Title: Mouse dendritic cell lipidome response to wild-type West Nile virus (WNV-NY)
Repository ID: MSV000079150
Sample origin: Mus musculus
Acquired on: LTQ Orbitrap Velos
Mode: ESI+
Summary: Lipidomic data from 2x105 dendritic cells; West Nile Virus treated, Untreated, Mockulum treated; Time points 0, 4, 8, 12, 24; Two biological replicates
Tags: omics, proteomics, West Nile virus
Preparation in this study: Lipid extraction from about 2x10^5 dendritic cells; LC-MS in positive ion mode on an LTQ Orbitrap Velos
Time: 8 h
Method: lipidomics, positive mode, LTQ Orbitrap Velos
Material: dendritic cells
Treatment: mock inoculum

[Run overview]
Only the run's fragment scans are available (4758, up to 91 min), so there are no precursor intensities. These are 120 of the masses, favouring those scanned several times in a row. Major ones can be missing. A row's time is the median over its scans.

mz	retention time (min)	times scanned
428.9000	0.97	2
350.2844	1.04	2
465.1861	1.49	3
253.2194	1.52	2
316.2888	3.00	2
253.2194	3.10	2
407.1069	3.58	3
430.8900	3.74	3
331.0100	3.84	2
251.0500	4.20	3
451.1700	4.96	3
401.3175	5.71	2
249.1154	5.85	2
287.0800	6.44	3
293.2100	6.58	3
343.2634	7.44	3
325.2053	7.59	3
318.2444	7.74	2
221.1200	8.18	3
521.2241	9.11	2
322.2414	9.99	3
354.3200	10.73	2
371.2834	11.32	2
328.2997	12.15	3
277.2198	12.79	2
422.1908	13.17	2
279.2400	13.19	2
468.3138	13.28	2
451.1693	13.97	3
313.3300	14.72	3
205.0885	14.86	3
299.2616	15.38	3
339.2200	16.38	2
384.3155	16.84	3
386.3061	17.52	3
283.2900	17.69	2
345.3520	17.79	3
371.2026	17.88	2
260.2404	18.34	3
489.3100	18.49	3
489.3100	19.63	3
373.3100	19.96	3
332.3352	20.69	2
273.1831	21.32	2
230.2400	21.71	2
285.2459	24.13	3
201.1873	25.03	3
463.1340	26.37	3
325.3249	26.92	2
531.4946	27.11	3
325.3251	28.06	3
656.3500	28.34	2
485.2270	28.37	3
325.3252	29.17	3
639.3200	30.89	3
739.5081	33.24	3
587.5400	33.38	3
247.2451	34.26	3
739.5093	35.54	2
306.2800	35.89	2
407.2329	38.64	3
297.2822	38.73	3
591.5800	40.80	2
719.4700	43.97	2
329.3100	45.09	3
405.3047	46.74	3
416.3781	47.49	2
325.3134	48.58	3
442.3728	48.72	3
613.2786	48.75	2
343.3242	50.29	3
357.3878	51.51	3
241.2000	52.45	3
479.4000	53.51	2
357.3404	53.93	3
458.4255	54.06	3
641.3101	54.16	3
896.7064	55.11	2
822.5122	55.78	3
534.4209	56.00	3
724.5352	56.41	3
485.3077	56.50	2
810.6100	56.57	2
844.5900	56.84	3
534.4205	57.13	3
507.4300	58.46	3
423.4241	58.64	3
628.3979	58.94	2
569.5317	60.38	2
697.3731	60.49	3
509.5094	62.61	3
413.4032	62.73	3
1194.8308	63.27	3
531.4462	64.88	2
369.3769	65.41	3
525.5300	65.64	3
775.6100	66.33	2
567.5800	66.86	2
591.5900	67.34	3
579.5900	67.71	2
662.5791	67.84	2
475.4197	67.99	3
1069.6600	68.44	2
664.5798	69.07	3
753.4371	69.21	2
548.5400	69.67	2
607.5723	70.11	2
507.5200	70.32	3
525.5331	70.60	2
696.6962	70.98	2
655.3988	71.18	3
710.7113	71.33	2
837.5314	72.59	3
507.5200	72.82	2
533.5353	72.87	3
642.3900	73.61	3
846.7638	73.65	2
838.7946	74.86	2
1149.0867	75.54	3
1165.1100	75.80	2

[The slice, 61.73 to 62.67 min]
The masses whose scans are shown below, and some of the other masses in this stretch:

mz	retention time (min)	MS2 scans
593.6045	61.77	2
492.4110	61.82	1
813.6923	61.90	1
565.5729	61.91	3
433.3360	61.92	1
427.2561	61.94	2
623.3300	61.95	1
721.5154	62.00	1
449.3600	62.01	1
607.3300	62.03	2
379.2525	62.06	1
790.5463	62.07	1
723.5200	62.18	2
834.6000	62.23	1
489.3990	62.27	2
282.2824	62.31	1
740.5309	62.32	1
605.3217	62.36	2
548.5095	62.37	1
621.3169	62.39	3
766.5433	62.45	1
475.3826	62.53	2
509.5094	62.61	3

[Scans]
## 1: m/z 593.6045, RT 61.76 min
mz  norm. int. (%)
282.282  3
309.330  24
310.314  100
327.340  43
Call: [M+H]+ of C38H76N2O2; probably CCCCCCCCCCCCCCCCCC(=O)NCCNC(=O)CCCCCCCCCCCCCCCCC or a near isomer. (p = 0.75). Class: Fatty Acyls.
Peak formulas, by exact mass:
  309.330 = C20H41N2+
  310.314 = C20H40NO+
  327.340 = C20H43N2O+

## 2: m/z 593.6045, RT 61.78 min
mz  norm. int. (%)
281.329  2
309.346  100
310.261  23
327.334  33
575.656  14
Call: Composition C38H77N2O2+; not identified further. A better scan would help confirm this. Some main peaks are unassigned, so the spectrum may be mixed.

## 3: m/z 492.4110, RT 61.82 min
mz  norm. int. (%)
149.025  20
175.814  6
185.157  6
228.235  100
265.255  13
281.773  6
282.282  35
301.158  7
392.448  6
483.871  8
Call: Formula candidates: C30H54NO4+, score 0.38; C27H58NO4S+, score 0.20. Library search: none.

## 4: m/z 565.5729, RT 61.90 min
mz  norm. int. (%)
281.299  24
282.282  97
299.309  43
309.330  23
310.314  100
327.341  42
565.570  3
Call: [M+H]+ of C36H72N2O2; probably N-[2-(hexadecanoylamino)ethyl]octadecanamide, CCCCCCCCCCCCCCCCCC(=O)NCCNC(=O)CCCCCCCCCCCCCCC or a near isomer. (p = 0.73). Class: Fatty Acyls.
Peak formulas, by exact mass:
  281.299 = C18H37N2+
  282.282 = C18H36NO+
  299.309 = C18H39N2O+
  309.330 = C20H41N2+
  310.314 = C20H40NO+
  327.341 = C20H43N2O+
  565.570 = C36H73N2O2+ precursor

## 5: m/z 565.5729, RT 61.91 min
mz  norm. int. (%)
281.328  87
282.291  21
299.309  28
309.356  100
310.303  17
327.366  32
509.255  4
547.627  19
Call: [M+H]+ of C36H72N2O2; a weak lead is N-[2-(hexadecanoylamino)ethyl]octadecanamide, CCCCCCCCCCCCCCCCCC(=O)NCCNC(=O)CCCCCCCCCCCCCCC or something close to it. A better scan would help confirm this. (p = 0.69).
Peak formulas, by exact mass:
  299.309 = C18H39N2O+
  309.356 = C22H45+
  327.366 = C22H47O+

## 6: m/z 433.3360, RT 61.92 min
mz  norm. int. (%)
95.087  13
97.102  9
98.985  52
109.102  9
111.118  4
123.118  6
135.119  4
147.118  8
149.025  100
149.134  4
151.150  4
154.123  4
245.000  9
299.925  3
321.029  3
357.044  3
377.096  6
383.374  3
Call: Ion formula probably C27H45O4+. (p = 0.58).
Peak formulas, by exact mass:
  95.087 = C7H11+
  97.102 = C7H13+
  109.102 = C8H13+
  123.118 = C9H15+
  147.118 = C11H15+
  149.025 = C8H5O3+
Chance of each structure for C27H44O4 [M+H]+:
  2-O-decyl 1-O-nonyl benzene-1,2-dicarboxylate, CCCCCCCCCCOC(=O)c1ccccc1C(=O)OCCCCCCCCC (0.16)
  none of these (0.84)

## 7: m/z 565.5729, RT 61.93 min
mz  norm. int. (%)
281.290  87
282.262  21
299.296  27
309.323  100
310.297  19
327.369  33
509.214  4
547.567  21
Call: Composition C36H73N2O2+; not identified further. A better scan would help confirm this.

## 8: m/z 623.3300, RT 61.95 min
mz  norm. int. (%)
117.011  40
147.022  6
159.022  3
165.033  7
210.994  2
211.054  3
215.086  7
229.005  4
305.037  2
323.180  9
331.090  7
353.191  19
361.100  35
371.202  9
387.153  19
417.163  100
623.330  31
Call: Ion formula probably C33H53O7P2+. Another ion of the same compound would help confirm this. (p = 0.57).
Peak formulas, by exact mass:
  147.022 = C5H8O3P+
  165.033 = C5H10O4P+
  215.086 = C10H16O3P+
  353.191 = C19H30O4P+
  361.100 = C15H23O6P2+
  387.153 = C18H29O5P2+
  417.163 = C19H31O6P2+
  623.330 = C33H53O7P2+ precursor

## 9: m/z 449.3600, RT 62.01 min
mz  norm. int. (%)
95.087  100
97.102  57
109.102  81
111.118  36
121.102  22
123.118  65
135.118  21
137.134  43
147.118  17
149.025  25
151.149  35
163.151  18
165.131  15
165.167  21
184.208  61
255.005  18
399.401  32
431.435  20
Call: Fragments with one fitting formula: 165.167 C12H21+, 165.131 C11H17O+, 163.151 C12H19+, 111.118 C8H15+, 97.102 C7H13+. No confident formula. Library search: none.

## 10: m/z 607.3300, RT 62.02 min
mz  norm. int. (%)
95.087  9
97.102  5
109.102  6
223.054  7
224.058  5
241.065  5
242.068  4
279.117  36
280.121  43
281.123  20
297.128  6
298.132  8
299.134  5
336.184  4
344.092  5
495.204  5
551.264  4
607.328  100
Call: Fragments with one fitting formula: 97.102 C7H13+. No confident formula. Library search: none.

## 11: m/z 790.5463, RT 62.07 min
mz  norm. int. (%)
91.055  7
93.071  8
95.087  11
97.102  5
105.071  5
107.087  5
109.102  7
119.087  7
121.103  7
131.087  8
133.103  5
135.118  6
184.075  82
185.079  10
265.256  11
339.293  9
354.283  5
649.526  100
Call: Composition C45H77NO8P+; not identified further. (p = 0.99). Class: Glycerophospholipids.
Peak formulas, by exact mass:
  91.055 = C7H7+
  93.071 = C7H9+
  95.087 = C7H11+
  97.102 = C7H13+
  105.071 = C8H9+
  107.087 = C8H11+
  109.102 = C8H13+
  119.087 = C9H11+
  121.103 = C9H13+
  131.087 = C10H11+
  133.103 = C10H13+
  135.118 = C10H15+
  184.075 = C5H15NO4P+
  265.256 = C18H33O+
  339.293 = C21H39O3+
  649.526 = C43H69O4+

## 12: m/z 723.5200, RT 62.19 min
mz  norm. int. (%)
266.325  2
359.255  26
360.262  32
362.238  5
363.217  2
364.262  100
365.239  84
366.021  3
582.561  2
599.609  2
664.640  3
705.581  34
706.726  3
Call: Ion formula probably C38H76O10P+.

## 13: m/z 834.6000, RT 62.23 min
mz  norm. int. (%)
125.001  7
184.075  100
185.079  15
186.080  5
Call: [M+H]+ of PC 40:6, C48H84NO8P. (p = 0.98).
Peak formulas, by exact mass:
  125.001 = C2H6O4P+
  184.075 = C5H15NO4P+

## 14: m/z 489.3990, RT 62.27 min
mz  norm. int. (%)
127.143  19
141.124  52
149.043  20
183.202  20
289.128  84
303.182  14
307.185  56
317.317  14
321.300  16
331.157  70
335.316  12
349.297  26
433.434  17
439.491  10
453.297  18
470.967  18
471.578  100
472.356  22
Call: Composition C31H53O4+; not identified further. A better scan would help confirm this. Some main peaks are unassigned, so the spectrum may be mixed.

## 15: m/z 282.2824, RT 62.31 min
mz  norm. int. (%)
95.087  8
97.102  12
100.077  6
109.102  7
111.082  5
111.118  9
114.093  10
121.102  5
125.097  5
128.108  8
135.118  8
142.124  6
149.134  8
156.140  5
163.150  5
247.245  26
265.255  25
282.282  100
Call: Tentatively the lipid FA 18:1 amide (C18H35NO, [M+H]+). (p = 0.53).
Peak formulas, by exact mass:
  95.087 = C7H11+
  97.102 = C7H13+
  100.077 = C5H10NO+
  109.102 = C8H13+
  111.082 = C7H11O+
  111.118 = C8H15+
  114.093 = C6H12NO+
  121.102 = C9H13+
  125.097 = C8H13O+
  128.108 = C7H14NO+
  135.118 = C10H15+
  142.124 = C8H16NO+
  149.134 = C11H17+
  156.140 = C9H18NO+
  247.245 = C18H31+
  265.255 = C18H33O+
  282.282 = C18H36NO+ precursor

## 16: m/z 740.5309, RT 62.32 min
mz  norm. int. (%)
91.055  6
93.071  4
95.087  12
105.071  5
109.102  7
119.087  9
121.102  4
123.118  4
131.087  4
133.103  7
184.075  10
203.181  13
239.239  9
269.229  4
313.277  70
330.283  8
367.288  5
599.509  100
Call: Composition C41H75NO8P+; not identified further. (p = 1.00). Class: Glycerophospholipids.
Peak formulas, by exact mass:
  91.055 = C7H7+
  93.071 = C7H9+
  95.087 = C7H11+
  105.071 = C8H9+
  109.102 = C8H13+
  119.087 = C9H11+
  121.102 = C9H13+
  123.118 = C9H15+
  133.103 = C10H13+
  184.075 = C5H15NO4P+
  203.181 = C15H23+
  239.239 = C16H31O+
  269.229 = C20H29+
  313.277 = C19H37O3+
  330.283 = C22H36NO+
  367.288 = C22H39O4+
  599.509 = C39H67O4+

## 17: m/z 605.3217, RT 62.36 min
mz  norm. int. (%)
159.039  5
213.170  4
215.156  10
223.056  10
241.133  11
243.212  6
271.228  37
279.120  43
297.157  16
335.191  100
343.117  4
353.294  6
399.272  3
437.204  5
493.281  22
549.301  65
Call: Composition C33H51O6P2+; not identified further. A better scan would help confirm this.

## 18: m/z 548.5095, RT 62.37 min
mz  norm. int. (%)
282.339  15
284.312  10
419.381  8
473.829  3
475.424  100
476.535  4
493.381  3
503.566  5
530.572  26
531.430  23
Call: Formula candidates: C35H66NO3+, score 0.20. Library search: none.

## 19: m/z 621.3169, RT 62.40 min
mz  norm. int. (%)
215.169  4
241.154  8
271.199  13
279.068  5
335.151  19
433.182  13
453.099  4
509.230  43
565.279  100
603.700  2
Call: Composition C33H51O7P2+; not identified further. A better scan would help confirm this.

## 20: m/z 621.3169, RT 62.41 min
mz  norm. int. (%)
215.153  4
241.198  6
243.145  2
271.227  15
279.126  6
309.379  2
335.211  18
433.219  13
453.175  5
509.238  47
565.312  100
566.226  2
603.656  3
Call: Composition C33H51O7P2+; not identified further. A better scan would help confirm this.

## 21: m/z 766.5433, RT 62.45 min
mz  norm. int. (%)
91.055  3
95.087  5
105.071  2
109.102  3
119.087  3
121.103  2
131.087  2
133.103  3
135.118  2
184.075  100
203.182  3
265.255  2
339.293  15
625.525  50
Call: Composition C43H77NO8P+; not identified further. (p = 1.00). Class: Glycerophospholipids.
Peak formulas, by exact mass:
  95.087 = C7H11+
  184.075 = C5H15NO4P+
  339.293 = C21H39O3+
  625.525 = C41H69O4+

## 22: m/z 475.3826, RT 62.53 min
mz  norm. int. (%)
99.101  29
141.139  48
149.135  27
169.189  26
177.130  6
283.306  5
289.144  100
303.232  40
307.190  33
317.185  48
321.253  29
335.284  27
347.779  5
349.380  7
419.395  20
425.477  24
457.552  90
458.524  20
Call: Ion formula probably C30H51O4+. A better scan would help confirm this. Some main peaks are unassigned, so the spectrum may be mixed.

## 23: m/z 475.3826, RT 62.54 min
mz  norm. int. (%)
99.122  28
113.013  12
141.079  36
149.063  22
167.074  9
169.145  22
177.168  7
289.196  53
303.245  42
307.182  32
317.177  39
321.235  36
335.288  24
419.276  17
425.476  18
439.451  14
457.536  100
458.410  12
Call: Ion formula probably C30H51O4+. A better scan would help confirm this. Some main peaks are unassigned, so the spectrum may be mixed.

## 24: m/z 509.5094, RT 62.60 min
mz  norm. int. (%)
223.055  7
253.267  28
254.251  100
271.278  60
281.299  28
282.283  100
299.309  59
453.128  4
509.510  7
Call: C32H65N2O2+; most likely C32H64N2O2 as [M+H]+. No structure assigned. (p = 0.91). Class: Fatty Acyls.
Peak formulas, by exact mass:
  253.267 = C16H33N2+
  254.251 = C16H32NO+
  271.278 = C16H35N2O+
  281.299 = C18H37N2+
  282.283 = C18H36NO+
  299.309 = C18H39N2O+
  509.510 = C32H65N2O2+ precursor
Chance of each structure for C32H64N2O2 [M+H]+:
  N-[2-(tetradecanoylamino)ethyl]hexadecanamide, CCCCCCCCCCCCCCCC(=O)NCCNC(=O)CCCCCCCCCCCCC (0.50)
  none of these (0.50)

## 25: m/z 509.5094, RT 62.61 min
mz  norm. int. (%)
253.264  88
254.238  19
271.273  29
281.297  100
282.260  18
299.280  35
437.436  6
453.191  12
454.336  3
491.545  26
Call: C32H65N2O2+; most likely C32H64N2O2 as [M+H]+. No structure assigned. (p = 0.89). Class: Fatty Acyls. A better scan would help confirm this.
Peak formulas, by exact mass:
  253.264 = C16H33N2+
  281.297 = C18H37N2+
  437.436 = C29H57O2+
Chance of each structure for C32H64N2O2 [M+H]+:
  N-[2-(tetradecanoylamino)ethyl]hexadecanamide, CCCCCCCCCCCCCCCC(=O)NCCNC(=O)CCCCCCCCCCCCC (0.45)
  none of these (0.55)

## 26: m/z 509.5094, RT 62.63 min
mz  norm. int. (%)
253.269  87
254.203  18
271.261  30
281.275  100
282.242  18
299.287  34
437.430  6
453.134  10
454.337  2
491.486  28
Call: Composition C32H65N2O2+; not identified further. A better scan would help confirm this.

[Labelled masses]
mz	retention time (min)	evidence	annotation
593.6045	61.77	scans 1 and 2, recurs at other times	likely CCCCCCCCCCCCCCCCCC(=O)NCCNC(=O)CCCCCCCCCCCCCCCCC or an isomer, C38H76N2O2 [M+H]+, usually a lab contaminant (perhaps background, or a peak's tail)
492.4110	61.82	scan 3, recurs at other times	unlabelled (perhaps background, or a peak's tail)
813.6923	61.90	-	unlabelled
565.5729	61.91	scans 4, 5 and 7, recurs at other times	likely N-[2-(hexadecanoylamino)ethyl]octadecanamide or an isomer, C36H72N2O2 [M+H]+, usually a lab contaminant (perhaps background, or a peak's tail)
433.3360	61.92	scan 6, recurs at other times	tentatively C27H45O4+ (perhaps background, or a peak's tail)
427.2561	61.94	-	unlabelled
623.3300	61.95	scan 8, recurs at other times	tentatively C33H53O7P2+ (perhaps background, or a peak's tail)
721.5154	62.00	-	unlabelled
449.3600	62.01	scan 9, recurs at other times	unlabelled (perhaps background, or a peak's tail)
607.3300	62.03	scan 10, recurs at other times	unlabelled (perhaps background, or a peak's tail)
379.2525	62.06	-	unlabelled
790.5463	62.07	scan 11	C45H77NO8P+
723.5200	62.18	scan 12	tentatively C38H76O10P+
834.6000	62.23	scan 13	PC 40:6, C48H84NO8P [M+H]+
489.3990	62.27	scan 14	probably C31H53O4+ (the spectrum may be mixed)
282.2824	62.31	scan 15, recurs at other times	tentatively FA 18:1 amide, C18H35NO [M+H]+, usually a lab contaminant (perhaps background, or a peak's tail)
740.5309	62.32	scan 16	C41H75NO8P+
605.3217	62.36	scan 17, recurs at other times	probably C33H51O6P2+ (perhaps background, or a peak's tail)
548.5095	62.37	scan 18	unlabelled
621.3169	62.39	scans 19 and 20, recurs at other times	probably C33H51O7P2+ (perhaps background, or a peak's tail)
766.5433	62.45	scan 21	C43H77NO8P+
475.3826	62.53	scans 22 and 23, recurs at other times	tentatively C30H51O4+ (the spectrum may be mixed) (perhaps background, or a peak's tail)
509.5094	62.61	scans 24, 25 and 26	probably C32H64N2O2 [M+H]+